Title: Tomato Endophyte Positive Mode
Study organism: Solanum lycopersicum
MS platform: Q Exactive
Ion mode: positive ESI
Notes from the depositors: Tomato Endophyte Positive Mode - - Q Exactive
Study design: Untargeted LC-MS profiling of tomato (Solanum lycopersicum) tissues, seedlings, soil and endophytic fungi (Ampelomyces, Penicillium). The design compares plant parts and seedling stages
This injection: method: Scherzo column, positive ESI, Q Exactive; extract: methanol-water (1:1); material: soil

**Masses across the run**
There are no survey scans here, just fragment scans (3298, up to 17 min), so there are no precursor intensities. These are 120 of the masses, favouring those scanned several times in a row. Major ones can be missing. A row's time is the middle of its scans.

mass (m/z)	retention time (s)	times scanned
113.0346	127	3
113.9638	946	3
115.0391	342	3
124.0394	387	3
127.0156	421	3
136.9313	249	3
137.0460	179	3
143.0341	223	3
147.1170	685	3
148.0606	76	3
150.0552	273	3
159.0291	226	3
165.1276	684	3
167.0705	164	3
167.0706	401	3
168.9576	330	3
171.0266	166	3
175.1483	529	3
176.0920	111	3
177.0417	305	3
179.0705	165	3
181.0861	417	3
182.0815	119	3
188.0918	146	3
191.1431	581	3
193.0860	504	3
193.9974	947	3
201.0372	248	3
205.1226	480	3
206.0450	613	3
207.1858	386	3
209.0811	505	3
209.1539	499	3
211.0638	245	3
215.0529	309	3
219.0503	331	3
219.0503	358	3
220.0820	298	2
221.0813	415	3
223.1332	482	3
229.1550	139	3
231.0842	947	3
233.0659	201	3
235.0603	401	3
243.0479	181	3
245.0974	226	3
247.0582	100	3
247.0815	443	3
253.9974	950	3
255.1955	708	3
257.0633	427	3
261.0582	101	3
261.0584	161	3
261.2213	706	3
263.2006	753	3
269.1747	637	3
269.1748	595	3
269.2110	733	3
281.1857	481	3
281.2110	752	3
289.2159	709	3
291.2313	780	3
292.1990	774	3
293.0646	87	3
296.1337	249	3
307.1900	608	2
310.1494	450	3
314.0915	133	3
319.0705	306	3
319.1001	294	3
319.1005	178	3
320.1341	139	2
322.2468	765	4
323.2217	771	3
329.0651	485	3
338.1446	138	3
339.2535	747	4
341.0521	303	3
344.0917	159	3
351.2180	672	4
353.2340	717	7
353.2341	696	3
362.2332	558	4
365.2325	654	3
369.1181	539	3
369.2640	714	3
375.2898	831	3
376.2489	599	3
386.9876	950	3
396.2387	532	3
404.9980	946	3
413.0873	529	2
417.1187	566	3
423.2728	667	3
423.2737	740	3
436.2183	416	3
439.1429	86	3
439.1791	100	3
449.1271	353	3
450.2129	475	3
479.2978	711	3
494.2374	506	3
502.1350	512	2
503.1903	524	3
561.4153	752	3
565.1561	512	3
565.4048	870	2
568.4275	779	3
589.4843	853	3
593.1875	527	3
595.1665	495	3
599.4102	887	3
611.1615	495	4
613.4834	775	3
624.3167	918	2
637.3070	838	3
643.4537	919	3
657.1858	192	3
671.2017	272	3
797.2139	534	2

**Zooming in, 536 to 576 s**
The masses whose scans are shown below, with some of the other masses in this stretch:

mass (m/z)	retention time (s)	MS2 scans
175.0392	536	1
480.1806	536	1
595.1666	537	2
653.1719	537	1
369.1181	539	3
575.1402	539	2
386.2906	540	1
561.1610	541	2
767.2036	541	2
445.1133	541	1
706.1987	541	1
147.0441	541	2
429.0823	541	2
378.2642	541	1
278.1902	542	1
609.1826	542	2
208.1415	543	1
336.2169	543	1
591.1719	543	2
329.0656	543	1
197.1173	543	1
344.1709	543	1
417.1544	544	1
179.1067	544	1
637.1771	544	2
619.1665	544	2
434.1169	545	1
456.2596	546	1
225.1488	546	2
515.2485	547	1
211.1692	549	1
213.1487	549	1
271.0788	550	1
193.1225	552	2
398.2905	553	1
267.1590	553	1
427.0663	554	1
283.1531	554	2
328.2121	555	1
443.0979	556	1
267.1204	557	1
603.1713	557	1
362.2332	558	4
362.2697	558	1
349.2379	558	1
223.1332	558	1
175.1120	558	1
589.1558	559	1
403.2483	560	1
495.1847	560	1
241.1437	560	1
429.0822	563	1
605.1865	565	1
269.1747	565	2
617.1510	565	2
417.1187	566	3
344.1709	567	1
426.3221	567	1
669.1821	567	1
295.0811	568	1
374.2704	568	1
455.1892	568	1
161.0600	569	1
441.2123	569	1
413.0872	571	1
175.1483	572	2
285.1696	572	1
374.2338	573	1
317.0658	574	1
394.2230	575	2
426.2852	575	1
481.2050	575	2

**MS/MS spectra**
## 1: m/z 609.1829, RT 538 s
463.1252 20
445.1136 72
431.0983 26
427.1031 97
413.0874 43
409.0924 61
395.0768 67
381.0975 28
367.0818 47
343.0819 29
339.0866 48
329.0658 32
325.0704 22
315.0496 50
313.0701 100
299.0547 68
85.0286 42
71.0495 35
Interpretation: C28H33O15+; most likely C28H32O15 as [M+H]+. No structure assigned. Confidence 0.98.
Fragment ions:
- 463.1252 = C22H23O11+
- 445.1136 = C22H21O10+
- 431.0983 = C21H19O10+
- 427.1031 = C22H19O9+
- 413.0874 = C21H17O9+
- 381.0975 = C21H17O7+
- 367.0818 = C20H15O7+
- 343.0819 = C18H15O7+
- 339.0866 = C19H15O6+
- 329.0658 = C17H13O7+
- 325.0704 = C18H13O6+
- 315.0496 = C16H11O7+
- 313.0701 = C17H13O6+
- 299.0547 = C16H11O6+
- 85.0286 = C4H5O2+
- 71.0495 = C4H7O+

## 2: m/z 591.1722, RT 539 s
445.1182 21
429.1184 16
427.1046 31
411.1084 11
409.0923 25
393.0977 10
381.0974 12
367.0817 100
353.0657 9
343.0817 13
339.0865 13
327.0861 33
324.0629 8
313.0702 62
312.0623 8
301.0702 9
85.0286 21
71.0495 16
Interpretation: Elutes with scan 1, and the two masses fit one molecule, C28H32O15, as [M+H]+ there and [M+H-H2O]+ here. That would make the ion C28H31O14+.
Fragment ions:
- 429.1184 = C22H21O9+
- 427.1046 = C22H19O9+
- 411.1084 = C22H19O8+
- 409.0923 = C22H17O8+
- 393.0977 = C22H17O7+
- 381.0974 = C21H17O7+
- 367.0817 = C20H15O7+
- 353.0657 = C19H13O7+
- 343.0817 = C18H15O7+
- 339.0865 = C19H15O6+
- 327.0861 = C18H15O6+
- 313.0702 = C17H13O6+
- 301.0702 = C16H13O6+
- 85.0286 = C4H5O2+
- 71.0495 = C4H7O+

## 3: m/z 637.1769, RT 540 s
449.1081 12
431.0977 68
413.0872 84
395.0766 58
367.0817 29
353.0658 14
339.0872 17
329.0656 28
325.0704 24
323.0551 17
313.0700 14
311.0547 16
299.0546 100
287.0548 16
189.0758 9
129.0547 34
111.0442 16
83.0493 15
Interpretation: C29H33O16+; most likely C29H32O16 as [M+H]+. No structure assigned. Confidence 0.99.
Fragment ions:
- 449.1081 = C21H21O11+
- 431.0977 = C21H19O10+
- 413.0872 = C21H17O9+
- 395.0766 = C21H15O8+
- 367.0817 = C20H15O7+
- 353.0658 = C19H13O7+
- 339.0872 = C19H15O6+
- 329.0656 = C17H13O7+
- 325.0704 = C18H13O6+
- 323.0551 = C18H11O6+
- 313.0700 = C17H13O6+
- 311.0547 = C17H11O6+
- 299.0546 = C16H11O6+
- 287.0548 = C15H11O6+
- 189.0758 = C8H13O5+
- 129.0547 = C6H9O3+
- 111.0442 = C6H7O2+
- 83.0493 = C5H7O+

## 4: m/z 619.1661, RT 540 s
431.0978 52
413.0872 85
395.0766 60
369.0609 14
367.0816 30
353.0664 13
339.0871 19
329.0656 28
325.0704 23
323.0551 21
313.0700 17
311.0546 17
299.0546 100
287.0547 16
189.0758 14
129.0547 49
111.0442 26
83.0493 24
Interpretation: Elutes with scan 3, and the two masses fit one molecule, C29H32O16, as [M+H]+ there and [M+H-H2O]+ here. The ion is then C29H31O15+.
Fragment ions:
- 431.0978 = C21H19O10+
- 413.0872 = C21H17O9+
- 395.0766 = C21H15O8+
- 369.0609 = C19H13O8+
- 367.0816 = C20H15O7+
- 353.0664 = C19H13O7+
- 339.0871 = C19H15O6+
- 329.0656 = C17H13O7+
- 325.0704 = C18H13O6+
- 323.0551 = C18H11O6+
- 313.0700 = C17H13O6+
- 311.0546 = C17H11O6+
- 299.0546 = C16H11O6+
- 287.0547 = C15H11O6+
- 189.0758 = C8H13O5+
- 129.0547 = C6H9O3+
- 111.0442 = C6H7O2+
- 83.0493 = C5H7O+
Candidates for C29H30O15 [M+H]+, with the chance of each:
- CC(=O)OC1C(O)C(C)OC(OC2C(=O)C(O)C(C)OC2c2c(O)cc3oc(-c4ccc(O)c(O)c4)cc(=O)c3c2O)C1O (in silico) (0.12)
- CC(=O)OC1C(C)OC(OC2C(=O)C(O)C(C)OC2c2c(O)cc3oc(-c4ccc(O)c(O)c4)cc(=O)c3c2O)C(O)C1O (in silico) (0.03)
- other (0.85)

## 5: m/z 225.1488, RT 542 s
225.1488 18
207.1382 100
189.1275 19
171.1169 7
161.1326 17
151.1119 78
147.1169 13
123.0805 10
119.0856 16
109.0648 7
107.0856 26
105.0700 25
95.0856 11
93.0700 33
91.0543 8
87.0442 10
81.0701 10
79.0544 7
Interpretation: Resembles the [M+H-2H2O]+ spectrum of FA 18:2;O3 (m/z 293.2111); the precursor differs by -C5H8. Ion formula C13H21O3+. The formula is firmer than the structure.
Fragment ions:
- 225.1488 = C13H21O3+ precursor
- 207.1382 = C13H19O2+ (H2O lost)
- 189.1275 = C13H17O+ (2 H2O lost)
- 171.1169 = C13H15+ (3 H2O lost)
- 161.1326 = C12H17+ (CH2O2 + H2O lost)
- 151.1119 = C10H15O+ (C3H6O2 lost)
- 147.1169 = C11H15+ (C2H6O3 lost)
- 123.0805 = C8H11O+
- 119.0856 = C9H11+
- 109.0648 = C7H9O+
- 107.0856 = C8H11+
- 105.0700 = C8H9+
- 95.0856 = C7H11+
- 93.0700 = C7H9+
- 91.0543 = C7H7+
- 81.0701 = C6H9+
- 79.0544 = C6H7+

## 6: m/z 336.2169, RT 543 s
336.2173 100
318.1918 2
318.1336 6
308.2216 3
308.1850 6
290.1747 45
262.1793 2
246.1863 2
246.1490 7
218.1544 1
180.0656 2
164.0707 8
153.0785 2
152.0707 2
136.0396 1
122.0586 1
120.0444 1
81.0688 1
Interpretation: C19H30NO4+; most likely C19H29NO4 as [M+H]+. No structure assigned. Confidence 0.83.
Fragment ions:
- 336.2173 = C19H30NO4+ precursor
- 308.2216 = C18H30NO3+ (CO lost)
- 308.1850 = C17H26NO4+ (C2H4 lost)
- 290.1747 = C17H24NO3+ (C2H6O lost)
- 262.1793 = C16H24NO2+ (C3H6O2 lost)
- 246.1863 = C16H24NO+ (C3H6O3 lost)
- 246.1490 = C15H20NO2+ (C4H10O2 lost)
- 180.0656 = C9H10NO3+
- 164.0707 = C9H10NO2+
Candidates for C19H29NO4 [M+H]+, with the chance of each:
- CCOC(=O)C1=C(C)NC(C)=C(C(=O)OCC)C1C1CCCCC1 (0.43)
- other (0.57)

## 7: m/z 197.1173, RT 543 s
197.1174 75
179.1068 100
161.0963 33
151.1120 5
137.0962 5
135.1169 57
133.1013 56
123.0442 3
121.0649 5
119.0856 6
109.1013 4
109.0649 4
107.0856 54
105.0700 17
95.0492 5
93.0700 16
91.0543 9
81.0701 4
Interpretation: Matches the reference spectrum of Loliolide. Formula C11H16O3, ion [M+H]+, structure CC1(C)CC(O)CC2(C)OC(=O)C=C12. Isomers are not excluded. Belongs to Organoheterocyclic compounds > Benzofurans.
Fragment ions:
- 197.1174 = C11H17O3+ precursor
- 179.1068 = C11H15O2+ (H2O lost)
- 161.0963 = C11H13O+ (2 H2O lost)
- 151.1120 = C10H15O+ (CH2O2 lost)
- 137.0962 = C9H13O+ (C2H4O2 lost)
- 135.1169 = C10H15+ (CH2O3 lost)
- 133.1013 = C10H13+ (CH2O2 + H2O lost)
- 123.0442 = C7H7O2+ (C4H10O lost)
- 121.0649 = C8H9O+ (C3H8O2 lost)
- 119.0856 = C9H11+ (C2H6O3 lost)
- 109.1013 = C8H13+ (C3H4O3 lost)
- 109.0649 = C7H9O+ (C4H8O2 lost)
- 107.0856 = C8H11+ (C3H6O3 lost)
- 105.0700 = C8H9+ (C3H8O3 lost)
- 95.0492 = C6H7O+
- 93.0700 = C7H9+
- 91.0543 = C7H7+
- 81.0701 = C6H9+

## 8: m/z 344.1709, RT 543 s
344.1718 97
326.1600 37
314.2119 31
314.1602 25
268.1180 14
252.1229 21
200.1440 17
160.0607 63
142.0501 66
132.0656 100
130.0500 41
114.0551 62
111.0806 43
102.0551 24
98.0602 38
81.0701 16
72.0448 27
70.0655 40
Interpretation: The ion is C16H26NO7+. Confidence 0.96.
Fragment ions:
- 344.1718 = C16H26NO7+ precursor
- 326.1600 = C16H24NO6+ (H2O lost)
- 314.1602 = C15H24NO6+ (CH2O lost)
- 268.1180 = C13H18NO5+ (C3H8O2 lost)
- 252.1229 = C13H18NO4+ (C3H8O3 lost)
- 200.1440 = C14H18N+
- 160.0607 = C6H10NO4+
- 142.0501 = C6H8NO3+
- 132.0656 = C5H10NO3+
- 130.0500 = C5H8NO3+
- 114.0551 = C5H8NO2+
- 111.0806 = C7H11O+
- 102.0551 = C4H8NO2+
- 98.0602 = C5H8NO+
- 81.0701 = C6H9+
- 72.0448 = C3H6NO+
- 70.0655 = C4H8N+

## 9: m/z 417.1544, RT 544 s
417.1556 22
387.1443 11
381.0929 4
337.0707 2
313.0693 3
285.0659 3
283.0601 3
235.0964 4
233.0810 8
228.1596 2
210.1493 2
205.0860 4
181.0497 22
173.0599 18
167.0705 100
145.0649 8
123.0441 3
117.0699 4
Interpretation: The ion is C22H25O8+. Confidence 0.99. Likely class: Furanoid lignans.
Fragment ions:
- 417.1556 = C22H25O8+ precursor
- 387.1443 = C21H23O7+ (CH2O lost)
- 233.0810 = C13H13O4+
- 205.0860 = C12H13O3+
- 181.0497 = C9H9O4+
- 173.0599 = C11H9O2+
- 167.0705 = C9H11O3+
- 145.0649 = C10H9O+
- 117.0699 = C9H9+
Candidates for C22H26O9 [M+H-H2O]+, with the chance of each:
- Ciwujiatone, COc1cc(C(=O)C2COC(c3cc(OC)c(O)c(OC)c3)C2CO)cc(OC)c1O (0.22)
- other (0.78)

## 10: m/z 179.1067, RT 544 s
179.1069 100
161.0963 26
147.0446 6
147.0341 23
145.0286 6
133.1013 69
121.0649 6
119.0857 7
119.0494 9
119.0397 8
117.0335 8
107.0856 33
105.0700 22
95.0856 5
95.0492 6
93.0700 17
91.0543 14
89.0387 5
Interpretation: Elutes with scan 7, and together they fit one molecule, C11H16O3, as [M+H]+ there and [M+H-H2O]+ here. The ion is then C11H15O2+.
Fragment ions:
- 179.1069 = C11H15O2+ precursor
- 161.0963 = C11H13O+ (H2O lost)
- 133.1013 = C10H13+ (CH2O2 lost)
- 121.0649 = C8H9O+ (C3H6O lost)
- 119.0857 = C9H11+ (C2H4O2 lost)
- 119.0494 = C8H7O+ (C3H8O lost)
- 117.0335 = C8H5O+
- 107.0856 = C8H11+ (C3H4O2 lost)
- 105.0700 = C8H9+ (C3H6O2 lost)
- 95.0856 = C7H11+ (C4H4O2 lost)
- 95.0492 = C6H7O+ (C5H8O lost)
- 93.0700 = C7H9+ (C4H6O2 lost)
- 91.0543 = C7H7+ (C4H8O2 lost)
- 89.0387 = C7H5+ (C4H10O2 lost)

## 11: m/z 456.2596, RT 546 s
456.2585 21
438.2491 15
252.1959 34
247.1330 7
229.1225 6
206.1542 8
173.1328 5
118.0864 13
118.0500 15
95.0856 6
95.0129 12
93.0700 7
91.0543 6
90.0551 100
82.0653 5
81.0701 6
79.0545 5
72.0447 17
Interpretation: Ion formula probably C23H38NO8+. Confidence 0.77.
Fragment ions:
- 456.2585 = C23H38NO8+ precursor
- 438.2491 = C23H36NO7+ (H2O lost)
- 252.1959 = C15H26NO2+
- 247.1330 = C15H19O3+
- 229.1225 = C15H17O2+
- 206.1542 = C13H20NO+
- 173.1328 = C13H17+
- 118.0864 = C5H12NO2+
- 118.0500 = C4H8NO3+
- 95.0856 = C7H11+
- 95.0129 = C5H3O2+
- 93.0700 = C7H9+
- 91.0543 = C7H7+
- 90.0551 = C3H8NO2+
- 82.0653 = C5H8N+
- 81.0701 = C6H9+
- 79.0545 = C6H7+
- 72.0447 = C3H6NO+

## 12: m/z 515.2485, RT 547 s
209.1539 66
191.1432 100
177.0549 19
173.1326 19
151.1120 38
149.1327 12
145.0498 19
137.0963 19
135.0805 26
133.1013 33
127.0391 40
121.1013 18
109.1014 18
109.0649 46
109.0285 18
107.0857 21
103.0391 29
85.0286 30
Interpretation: C25H39O11+; most likely C25H38O11 as [M+H]+. No structure assigned. Confidence 0.77.
Fragment ions:
- 209.1539 = C13H21O2+
- 191.1432 = C13H19O+
- 177.0549 = C10H9O3+
- 173.1326 = C13H17+
- 151.1120 = C10H15O+
- 149.1327 = C11H17+
- 145.0498 = C6H9O4+
- 137.0963 = C9H13O+
- 135.0805 = C9H11O+
- 133.1013 = C10H13+
- 127.0391 = C6H7O3+
- 121.1013 = C9H13+
- 109.1014 = C8H13+
- 109.0649 = C7H9O+
- 109.0285 = C6H5O2+
- 107.0857 = C8H11+
- 103.0391 = C4H7O3+
- 85.0286 = C4H5O2+
Candidates for C25H38O11 [M+H]+, with the chance of each:
- CC1=CC(=O)CC(C)(C)C1C=CC(C)OC1OC(CO)C(O)C(OC(=O)CC(C)(O)CC(=O)O)C1O (in silico) (0.08)
- CC1=CC(=O)CC(C)(C)C1C=CC(C)OC1OC(COC(=O)CC(C)(O)CC(=O)O)C(O)C(O)C1O (in silico) (0.06)
- other (0.86)

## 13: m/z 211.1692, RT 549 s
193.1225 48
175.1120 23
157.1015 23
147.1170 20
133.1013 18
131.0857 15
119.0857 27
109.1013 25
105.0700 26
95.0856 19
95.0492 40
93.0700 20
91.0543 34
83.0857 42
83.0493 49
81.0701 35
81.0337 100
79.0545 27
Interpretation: C13H23O2+; most likely C13H22O2 as [M+H]+. No structure assigned. Confidence 0.79.
Fragment ions:
- 147.1170 = C11H15+
- 133.1013 = C10H13+
- 131.0857 = C10H11+
- 109.1013 = C8H13+
- 105.0700 = C8H9+
- 95.0856 = C7H11+
- 95.0492 = C6H7O+
- 93.0700 = C7H9+
- 91.0543 = C7H7+
- 83.0857 = C6H11+
- 83.0493 = C5H7O+
- 81.0701 = C6H9+
- 81.0337 = C5H5O+
- 79.0545 = C6H7+

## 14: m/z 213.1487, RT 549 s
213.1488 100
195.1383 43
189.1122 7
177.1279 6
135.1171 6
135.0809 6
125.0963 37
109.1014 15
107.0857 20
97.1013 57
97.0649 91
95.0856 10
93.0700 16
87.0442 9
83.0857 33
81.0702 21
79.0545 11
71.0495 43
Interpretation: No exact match. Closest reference: 12-Hydroxy lauric acid, O=C(O)CCCCCCCCCCCO ([M+H-2H2O]+ 181.1587), shifted by +31.9898 (+O2). Ion formula C12H21O3+. Treat the relationship as a lead only.
Fragment ions:
- 213.1488 = C12H21O3+ precursor
- 195.1383 = C12H19O2+ (H2O lost)
- 135.1171 = C10H15+ (C2H6O3 lost)
- 125.0963 = C8H13O+ (C4H8O2 lost)
- 109.1014 = C8H13+
- 107.0857 = C8H11+
- 97.1013 = C7H13+
- 97.0649 = C6H9O+
- 95.0856 = C7H11+
- 93.0700 = C7H9+
- 87.0442 = C4H7O2+
- 83.0857 = C6H11+
- 81.0702 = C6H9+
- 79.0545 = C6H7+
- 71.0495 = C4H7O+

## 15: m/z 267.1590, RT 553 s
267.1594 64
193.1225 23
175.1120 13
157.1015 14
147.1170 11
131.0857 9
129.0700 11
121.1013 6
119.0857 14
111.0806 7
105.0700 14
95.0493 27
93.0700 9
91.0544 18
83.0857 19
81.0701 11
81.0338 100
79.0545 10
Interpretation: The ion is C15H23O4+. Confidence 0.99.
Fragment ions:
- 267.1594 = C15H23O4+ precursor
- 193.1225 = C12H17O2+ (C3H6O2 lost)
- 175.1120 = C12H15O+ (C3H8O3 lost)
- 157.1015 = C12H13+
- 147.1170 = C11H15+
- 131.0857 = C10H11+
- 129.0700 = C10H9+
- 121.1013 = C9H13+
- 119.0857 = C9H11+
- 111.0806 = C7H11O+
- 105.0700 = C8H9+
- 95.0493 = C6H7O+
- 93.0700 = C7H9+
- 91.0544 = C7H7+
- 83.0857 = C6H11+
- 81.0701 = C6H9+
- 81.0338 = C5H5O+
- 79.0545 = C6H7+

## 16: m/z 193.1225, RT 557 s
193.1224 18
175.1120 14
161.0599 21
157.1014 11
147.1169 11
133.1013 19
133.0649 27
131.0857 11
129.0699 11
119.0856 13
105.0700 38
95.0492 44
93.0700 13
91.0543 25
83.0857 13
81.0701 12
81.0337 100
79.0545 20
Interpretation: The ion is C12H17O2+. Possibly formed in the source. Confidence 1.00.
Fragment ions:
- 193.1224 = C12H17O2+ precursor
- 175.1120 = C12H15O+ (H2O lost)
- 157.1014 = C12H13+ (2 H2O lost)
- 147.1169 = C11H15+ (CH2O2 lost)
- 133.1013 = C10H13+ (C2H4O2 lost)
- 133.0649 = C9H9O+ (C3H8O lost)
- 131.0857 = C10H11+ (C2H6O2 lost)
- 129.0699 = C10H9+
- 119.0856 = C9H11+ (C3H6O2 lost)
- 105.0700 = C8H9+ (C4H8O2 lost)
- 95.0492 = C6H7O+ (C6H10O lost)
- 93.0700 = C7H9+
- 91.0543 = C7H7+
- 83.0857 = C6H11+
- 81.0701 = C6H9+
- 81.0337 = C5H5O+
- 79.0545 = C6H7+

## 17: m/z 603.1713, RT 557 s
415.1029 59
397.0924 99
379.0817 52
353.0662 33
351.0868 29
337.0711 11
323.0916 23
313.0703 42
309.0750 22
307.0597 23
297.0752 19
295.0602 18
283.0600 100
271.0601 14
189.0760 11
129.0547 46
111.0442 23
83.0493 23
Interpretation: The ion is C29H31O14+. Another ion of the same compound would help confirm this. Confidence 0.94.
Fragment ions:
- 415.1029 = C21H19O9+
- 397.0924 = C21H17O8+
- 379.0817 = C21H15O7+
- 353.0662 = C19H13O7+
- 351.0868 = C20H15O6+
- 337.0711 = C19H13O6+
- 323.0916 = C19H15O5+
- 313.0703 = C17H13O6+
- 309.0750 = C18H13O5+
- 307.0597 = C18H11O5+
- 297.0752 = C17H13O5+
- 295.0602 = C17H11O5+
- 283.0600 = C16H11O5+
- 271.0601 = C15H11O5+
- 189.0760 = C8H13O5+
- 129.0547 = C6H9O3+
- 111.0442 = C6H7O2+
- 83.0493 = C5H7O+

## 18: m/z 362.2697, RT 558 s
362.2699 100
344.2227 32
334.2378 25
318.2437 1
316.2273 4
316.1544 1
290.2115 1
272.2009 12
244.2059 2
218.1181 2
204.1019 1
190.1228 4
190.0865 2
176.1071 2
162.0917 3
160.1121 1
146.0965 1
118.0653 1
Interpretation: The ion is C22H36NO3+. Confidence 0.96.
Fragment ions:
- 362.2699 = C22H36NO3+ precursor
- 334.2378 = C20H32NO3+ (C2H4 lost)
- 316.2273 = C20H30NO2+ (C2H6O lost)
- 272.2009 = C18H26NO+ (C4H10O2 lost)
- 244.2059 = C17H26N+
- 218.1181 = C13H16NO2+
- 204.1019 = C12H14NO2+
- 190.1228 = C12H16NO+
- 190.0865 = C11H12NO2+
- 176.1071 = C11H14NO+
- 162.0917 = C10H12NO+
- 118.0653 = C8H8N+

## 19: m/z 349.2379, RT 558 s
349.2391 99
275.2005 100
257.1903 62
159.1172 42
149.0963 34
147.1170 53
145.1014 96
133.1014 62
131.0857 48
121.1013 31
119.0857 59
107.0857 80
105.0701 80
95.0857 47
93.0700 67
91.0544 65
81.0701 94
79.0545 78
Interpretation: The ion is C21H33O4+. Confidence 1.00.
Fragment ions:
- 349.2391 = C21H33O4+ precursor
- 275.2005 = C18H27O2+ (C3H6O2 lost)
- 257.1903 = C18H25O+ (C3H8O3 lost)
- 159.1172 = C12H15+
- 149.0963 = C10H13O+
- 147.1170 = C11H15+
- 145.1014 = C11H13+
- 133.1014 = C10H13+
- 131.0857 = C10H11+
- 121.1013 = C9H13+
- 119.0857 = C9H11+
- 107.0857 = C8H11+
- 105.0701 = C8H9+
- 95.0857 = C7H11+
- 93.0700 = C7H9+
- 91.0544 = C7H7+
- 81.0701 = C6H9+
- 79.0545 = C6H7+
Candidates for C21H34O5 [M+H-H2O]+, with the chance of each:
- CCC=CCC1C(=O)C=CC1CCCCCCCC(=O)OCC(O)CO (0.38)
- other (0.62)

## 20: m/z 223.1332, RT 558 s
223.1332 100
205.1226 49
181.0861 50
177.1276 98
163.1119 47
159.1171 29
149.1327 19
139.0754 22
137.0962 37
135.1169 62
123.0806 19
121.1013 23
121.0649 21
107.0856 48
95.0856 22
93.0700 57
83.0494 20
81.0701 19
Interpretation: The ion is C13H19O3+. Confidence 1.00.
Fragment ions:
- 223.1332 = C13H19O3+ precursor
- 205.1226 = C13H17O2+ (H2O lost)
- 181.0861 = C10H13O3+ (C3H6 lost)
- 177.1276 = C12H17O+ (CH2O2 lost)
- 163.1119 = C11H15O+ (C2H4O2 lost)
- 159.1171 = C12H15+ (CH2O2 + H2O lost)
- 149.1327 = C11H17+ (C2H2O3 lost)
- 139.0754 = C8H11O2+ (C5H8O lost)
- 137.0962 = C9H13O+ (C4H6O2 lost)
- 135.1169 = C10H15+ (C3H4O3 lost)
- 123.0806 = C8H11O+
- 121.1013 = C9H13+
- 121.0649 = C8H9O+
- 107.0856 = C8H11+
- 95.0856 = C7H11+
- 93.0700 = C7H9+
- 83.0494 = C5H7O+
- 81.0701 = C6H9+

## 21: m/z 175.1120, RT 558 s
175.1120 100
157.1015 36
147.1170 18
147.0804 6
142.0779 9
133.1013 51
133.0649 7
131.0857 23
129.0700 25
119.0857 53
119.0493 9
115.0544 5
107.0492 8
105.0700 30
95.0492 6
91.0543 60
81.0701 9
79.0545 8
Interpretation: The ion is C12H15O+. Possibly formed in the source. Confidence 1.00.
Fragment ions:
- 175.1120 = C12H15O+ precursor
- 157.1015 = C12H13+ (H2O lost)
- 147.1170 = C11H15+ (CO lost)
- 147.0804 = C10H11O+ (C2H4 lost)
- 142.0779 = C11H10+•
- 133.1013 = C10H13+ (C2H2O lost)
- 133.0649 = C9H9O+ (C3H6 lost)
- 131.0857 = C10H11+ (C2H4O lost)
- 129.0700 = C10H9+ (C2H6O lost)
- 119.0857 = C9H11+ (C3H4O lost)
- 119.0493 = C8H7O+ (C4H8 lost)
- 115.0544 = C9H7+ (C3H8O lost)
- 107.0492 = C7H7O+ (C5H8 lost)
- 105.0700 = C8H9+ (C4H6O lost)
- 95.0492 = C6H7O+ (C6H8 lost)
- 91.0543 = C7H7+ (C5H8O lost)
- 81.0701 = C6H9+ (C6H6O lost)
- 79.0545 = C6H7+ (C6H8O lost)

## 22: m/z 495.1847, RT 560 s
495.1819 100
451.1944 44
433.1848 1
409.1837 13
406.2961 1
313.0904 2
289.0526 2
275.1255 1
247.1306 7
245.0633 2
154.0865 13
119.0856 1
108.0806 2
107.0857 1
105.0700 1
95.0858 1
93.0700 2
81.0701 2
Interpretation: C22H32NaO11+; most likely C22H32O11 as [M+Na]+. No structure assigned. Confidence 0.91.
Fragment ions:
- 495.1819 = C22H32NaO11+ precursor
- 451.1944 = C21H32NaO9+ (CO2 lost)
- 409.1837 = C19H30NaO8+ (C3H2O3 lost)
- 313.0904 = C12H18NaO8+
- 289.0526 = C9H14NaO9+
- 247.1306 = C13H20NaO3+
- 245.0633 = C8H14NaO7+
- 81.0701 = C6H9+

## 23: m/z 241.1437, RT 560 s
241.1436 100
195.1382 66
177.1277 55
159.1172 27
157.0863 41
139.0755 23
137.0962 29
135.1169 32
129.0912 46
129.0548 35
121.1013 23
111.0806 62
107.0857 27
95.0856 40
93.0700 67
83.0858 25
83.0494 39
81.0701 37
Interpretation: C13H21O4+; most likely C13H20O4 as [M+H]+. No structure assigned. Confidence 0.88.
Fragment ions:
- 241.1436 = C13H21O4+ precursor
- 195.1382 = C12H19O2+ (CH2O2 lost)
- 177.1277 = C12H17O+ (CH2O2 + H2O lost)
- 159.1172 = C12H15+
- 157.0863 = C8H13O3+ (C5H8O lost)
- 139.0755 = C8H11O2+
- 137.0962 = C9H13O+
- 135.1169 = C10H15+
- 129.0912 = C7H13O2+
- 129.0548 = C6H9O3+
- 121.1013 = C9H13+
- 111.0806 = C7H11O+
- 107.0857 = C8H11+
- 95.0856 = C7H11+
- 93.0700 = C7H9+
- 83.0858 = C6H11+
- 83.0494 = C5H7O+
- 81.0701 = C6H9+

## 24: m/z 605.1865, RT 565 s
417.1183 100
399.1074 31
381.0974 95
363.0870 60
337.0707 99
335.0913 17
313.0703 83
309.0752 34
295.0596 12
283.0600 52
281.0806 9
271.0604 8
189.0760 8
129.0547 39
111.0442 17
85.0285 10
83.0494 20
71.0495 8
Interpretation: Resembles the [M+H]+ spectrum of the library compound (CC1OC(Oc2cc(O)c3c(=O)cc(-c4ccc(O)cc4)oc3c2C2OC(CO)C(O)C(O)C2O)C(O)C(O)C1O, m/z 579.1708); the precursor differs by +C2H2. That gives C29H32O14 ([M+H]+). Most simply C2H2 more (two carbons and a double bond), position undetermined. The link is tentative.
Fragment ions:
- 417.1183 = C21H21O9+
- 399.1074 = C21H19O8+
- 381.0974 = C21H17O7+
- 363.0870 = C21H15O6+
- 337.0707 = C19H13O6+
- 335.0913 = C20H15O5+
- 313.0703 = C17H13O6+
- 309.0752 = C18H13O5+
- 295.0596 = C17H11O5+
- 283.0600 = C16H11O5+
- 281.0806 = C17H13O4+
- 271.0604 = C15H11O5+
- 111.0442 = C6H7O2+
- 85.0285 = C4H5O2+

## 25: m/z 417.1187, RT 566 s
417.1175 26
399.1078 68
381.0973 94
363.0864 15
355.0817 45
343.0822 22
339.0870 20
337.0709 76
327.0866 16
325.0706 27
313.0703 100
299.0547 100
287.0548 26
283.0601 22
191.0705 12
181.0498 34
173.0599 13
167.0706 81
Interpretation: The ion is C21H21O9+. Confidence 1.00. Likely class: Flavonoids.
Fragment ions:
- 417.1175 = C21H21O9+ precursor
- 399.1078 = C21H19O8+ (H2O lost)
- 381.0973 = C21H17O7+ (2 H2O lost)
- 363.0864 = C21H15O6+ (3 H2O lost)
- 355.0817 = C19H15O7+ (C2H6O2 lost)
- 343.0822 = C18H15O7+ (C3H6O2 lost)
- 339.0870 = C19H15O6+ (C2H6O3 lost)
- 337.0709 = C19H13O6+
- 327.0866 = C18H15O6+ (C3H6O3 lost)
- 325.0706 = C18H13O6+ (C3H8O3 lost)
- 313.0703 = C17H13O6+
- 299.0547 = C16H11O6+
- 287.0548 = C15H11O6+
- 283.0601 = C16H11O5+
- 191.0705 = C11H11O3+
- 181.0498 = C9H9O4+
- 173.0599 = C11H9O2+
- 167.0706 = C9H11O3+

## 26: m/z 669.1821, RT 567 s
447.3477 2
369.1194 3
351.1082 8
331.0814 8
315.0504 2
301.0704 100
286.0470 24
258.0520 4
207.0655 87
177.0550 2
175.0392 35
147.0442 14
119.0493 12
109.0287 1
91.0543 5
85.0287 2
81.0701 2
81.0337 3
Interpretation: The ion is C33H33O15+. Confidence 1.00. Likely class: Flavonoids.
Fragment ions:
- 351.1082 = C17H19O8+
- 331.0814 = C17H15O7+
- 301.0704 = C16H13O6+
- 286.0470 = C15H10O6+•
- 207.0655 = C11H11O4+
- 175.0392 = C10H7O3+
- 147.0442 = C9H7O2+
- 119.0493 = C8H7O+
- 91.0543 = C7H7+

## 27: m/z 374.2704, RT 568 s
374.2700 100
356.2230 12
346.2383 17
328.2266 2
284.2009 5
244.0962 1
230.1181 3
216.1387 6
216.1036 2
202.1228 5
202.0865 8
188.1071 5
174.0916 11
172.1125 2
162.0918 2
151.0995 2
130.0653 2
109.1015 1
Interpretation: Precursor loses C2H4 to 346.2383. By mass alone: 172.1125 C12H14N+, 130.0653 C9H8N+, 109.1015 C8H13+. No confident formula. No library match.

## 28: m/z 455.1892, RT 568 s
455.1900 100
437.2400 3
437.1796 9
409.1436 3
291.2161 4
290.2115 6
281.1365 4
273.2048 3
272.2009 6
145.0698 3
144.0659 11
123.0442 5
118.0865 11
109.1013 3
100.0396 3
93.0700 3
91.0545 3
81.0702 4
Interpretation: Precursor loses H2O to 437.1796. By mass alone: 144.0659 C6H10NO3+, 123.0442 C7H7O2+, 118.0865 C5H12NO2+, 109.1013 C8H13+, 100.0396 C4H6NO2+, 93.0700 C7H9+, 91.0545 C7H7+, 81.0702 C6H9+. Formula candidates: C21H28N4NaO6+, score 0.10. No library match.

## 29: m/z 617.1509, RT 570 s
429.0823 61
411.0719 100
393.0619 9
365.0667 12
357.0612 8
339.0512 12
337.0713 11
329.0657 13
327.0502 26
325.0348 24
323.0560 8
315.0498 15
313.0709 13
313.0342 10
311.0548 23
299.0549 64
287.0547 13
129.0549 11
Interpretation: C29H29O15+; most likely C29H28O15 as [M+H]+. No structure assigned. Confidence 0.96. Likely class: Flavonoids.
Fragment ions:
- 429.0823 = C21H17O10+
- 411.0719 = C21H15O9+
- 393.0619 = C21H13O8+
- 365.0667 = C20H13O7+
- 357.0612 = C18H13O8+
- 339.0512 = C18H11O7+
- 337.0713 = C19H13O6+
- 329.0657 = C17H13O7+
- 327.0502 = C17H11O7+
- 325.0348 = C17H9O7+
- 323.0560 = C18H11O6+
- 315.0498 = C16H11O7+
- 313.0709 = C17H13O6+
- 313.0342 = C16H9O7+
- 311.0548 = C17H11O6+
- 299.0549 = C16H11O6+
- 287.0547 = C15H11O6+
- 129.0549 = C6H9O3+

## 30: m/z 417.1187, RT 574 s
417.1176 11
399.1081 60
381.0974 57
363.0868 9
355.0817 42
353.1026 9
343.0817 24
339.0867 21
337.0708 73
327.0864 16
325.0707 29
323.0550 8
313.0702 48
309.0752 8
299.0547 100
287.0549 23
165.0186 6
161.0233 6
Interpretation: The ion is C21H21O9+. Confidence 1.00. Likely class: Flavonoids.
Fragment ions:
- 417.1176 = C21H21O9+ precursor
- 399.1081 = C21H19O8+ (H2O lost)
- 381.0974 = C21H17O7+ (2 H2O lost)
- 363.0868 = C21H15O6+ (3 H2O lost)
- 355.0817 = C19H15O7+ (C2H6O2 lost)
- 353.1026 = C20H17O6+ (CH2O2 + H2O lost)
- 343.0817 = C18H15O7+ (C3H6O2 lost)
- 339.0867 = C19H15O6+ (C2H6O3 lost)
- 337.0708 = C19H13O6+
- 327.0864 = C18H15O6+ (C3H6O3 lost)
- 325.0707 = C18H13O6+ (C3H8O3 lost)
- 323.0550 = C18H11O6+
- 313.0702 = C17H13O6+
- 309.0752 = C18H13O5+
- 299.0547 = C16H11O6+
- 287.0549 = C15H11O6+
- 165.0186 = C8H5O4+
- 161.0233 = C9H5O3+

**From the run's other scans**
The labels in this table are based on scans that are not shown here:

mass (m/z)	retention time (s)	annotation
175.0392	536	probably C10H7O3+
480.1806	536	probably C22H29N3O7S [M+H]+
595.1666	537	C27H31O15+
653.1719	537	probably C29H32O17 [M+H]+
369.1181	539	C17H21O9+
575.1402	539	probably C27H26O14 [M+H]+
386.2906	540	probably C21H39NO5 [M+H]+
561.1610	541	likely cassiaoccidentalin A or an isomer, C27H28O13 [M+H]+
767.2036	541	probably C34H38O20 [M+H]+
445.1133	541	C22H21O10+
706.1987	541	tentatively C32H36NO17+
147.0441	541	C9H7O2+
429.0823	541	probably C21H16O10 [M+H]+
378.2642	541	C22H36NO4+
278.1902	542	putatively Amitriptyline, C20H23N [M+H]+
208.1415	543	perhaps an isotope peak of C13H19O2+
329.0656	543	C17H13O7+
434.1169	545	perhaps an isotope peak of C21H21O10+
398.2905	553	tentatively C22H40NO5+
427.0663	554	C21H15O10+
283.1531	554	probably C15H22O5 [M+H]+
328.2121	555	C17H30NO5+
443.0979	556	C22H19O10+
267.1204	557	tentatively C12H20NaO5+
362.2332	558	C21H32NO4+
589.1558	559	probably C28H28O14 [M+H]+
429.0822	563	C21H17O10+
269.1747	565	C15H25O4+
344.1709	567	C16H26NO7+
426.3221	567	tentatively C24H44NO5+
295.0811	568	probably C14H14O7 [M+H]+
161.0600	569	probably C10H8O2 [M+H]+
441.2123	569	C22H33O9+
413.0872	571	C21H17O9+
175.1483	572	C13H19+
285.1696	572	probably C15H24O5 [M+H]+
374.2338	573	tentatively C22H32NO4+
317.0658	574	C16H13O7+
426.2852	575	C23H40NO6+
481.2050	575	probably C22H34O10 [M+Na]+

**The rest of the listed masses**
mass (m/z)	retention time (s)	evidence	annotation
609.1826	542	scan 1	probably C28H32O15 [M+H]+
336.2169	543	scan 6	probably C19H29NO4 [M+H]+
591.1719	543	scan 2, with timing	probably [M+H-H2O]+ of the molecule that gives 609.1826 (C28H32O15)
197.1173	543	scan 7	putatively Loliolide, C11H16O3 [M+H]+
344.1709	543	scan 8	C16H26NO7+
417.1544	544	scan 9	C22H25O8+
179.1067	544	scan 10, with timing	probably [M+H-H2O]+ of the molecule that gives 197.1173 (putatively Loliolide)
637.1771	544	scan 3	probably C29H32O16 [M+H]+
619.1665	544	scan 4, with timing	probably [M+H-H2O]+ of the molecule that gives 637.1771 (C29H32O16)
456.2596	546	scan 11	tentatively C23H38NO8+
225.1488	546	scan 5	C13H21O3+
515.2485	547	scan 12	probably C25H38O11 [M+H]+
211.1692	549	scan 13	probably C13H22O2 [M+H]+
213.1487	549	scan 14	C12H21O3+
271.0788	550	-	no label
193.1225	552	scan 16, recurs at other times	C12H17O2+ (perhaps background, or a peak's tail)
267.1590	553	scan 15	C15H23O4+
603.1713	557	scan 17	probably C29H31O14+
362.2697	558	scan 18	C22H36NO3+
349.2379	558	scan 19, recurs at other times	C21H33O4+ (perhaps background, or a peak's tail)
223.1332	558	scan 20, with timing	probably [M+H-H2O]+ of the molecule that gives 241.1437 (C13H20O4)
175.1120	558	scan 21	C12H15O+
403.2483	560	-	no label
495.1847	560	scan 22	probably C22H32O11 [M+Na]+
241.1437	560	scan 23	probably C13H20O4 [M+H]+
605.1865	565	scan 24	probably C29H32O14 [M+H]+
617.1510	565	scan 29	probably C29H28O15 [M+H]+
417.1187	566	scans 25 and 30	C21H21O9+
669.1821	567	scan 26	C33H33O15+
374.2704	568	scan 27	no label
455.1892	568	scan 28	no label
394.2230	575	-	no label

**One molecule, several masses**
- At 542 s, 2 masses probably come from one molecule, C28H32O15: 609.1826 [M+H]+ and 591.1719 [M+H-H2O]+.
- At 543 s, 2 masses probably come from one molecule, putatively Loliolide (C11H16O3): 197.1173 [M+H]+ and 179.1067 [M+H-H2O]+.
- At 544 s, 2 masses probably come from one molecule, C29H32O16: 637.1771 [M+H]+ and 619.1665 [M+H-H2O]+.
- At 560 s, 2 masses probably come from one molecule, C13H20O4: 241.1437 [M+H]+ and 223.1332 [M+H-H2O]+.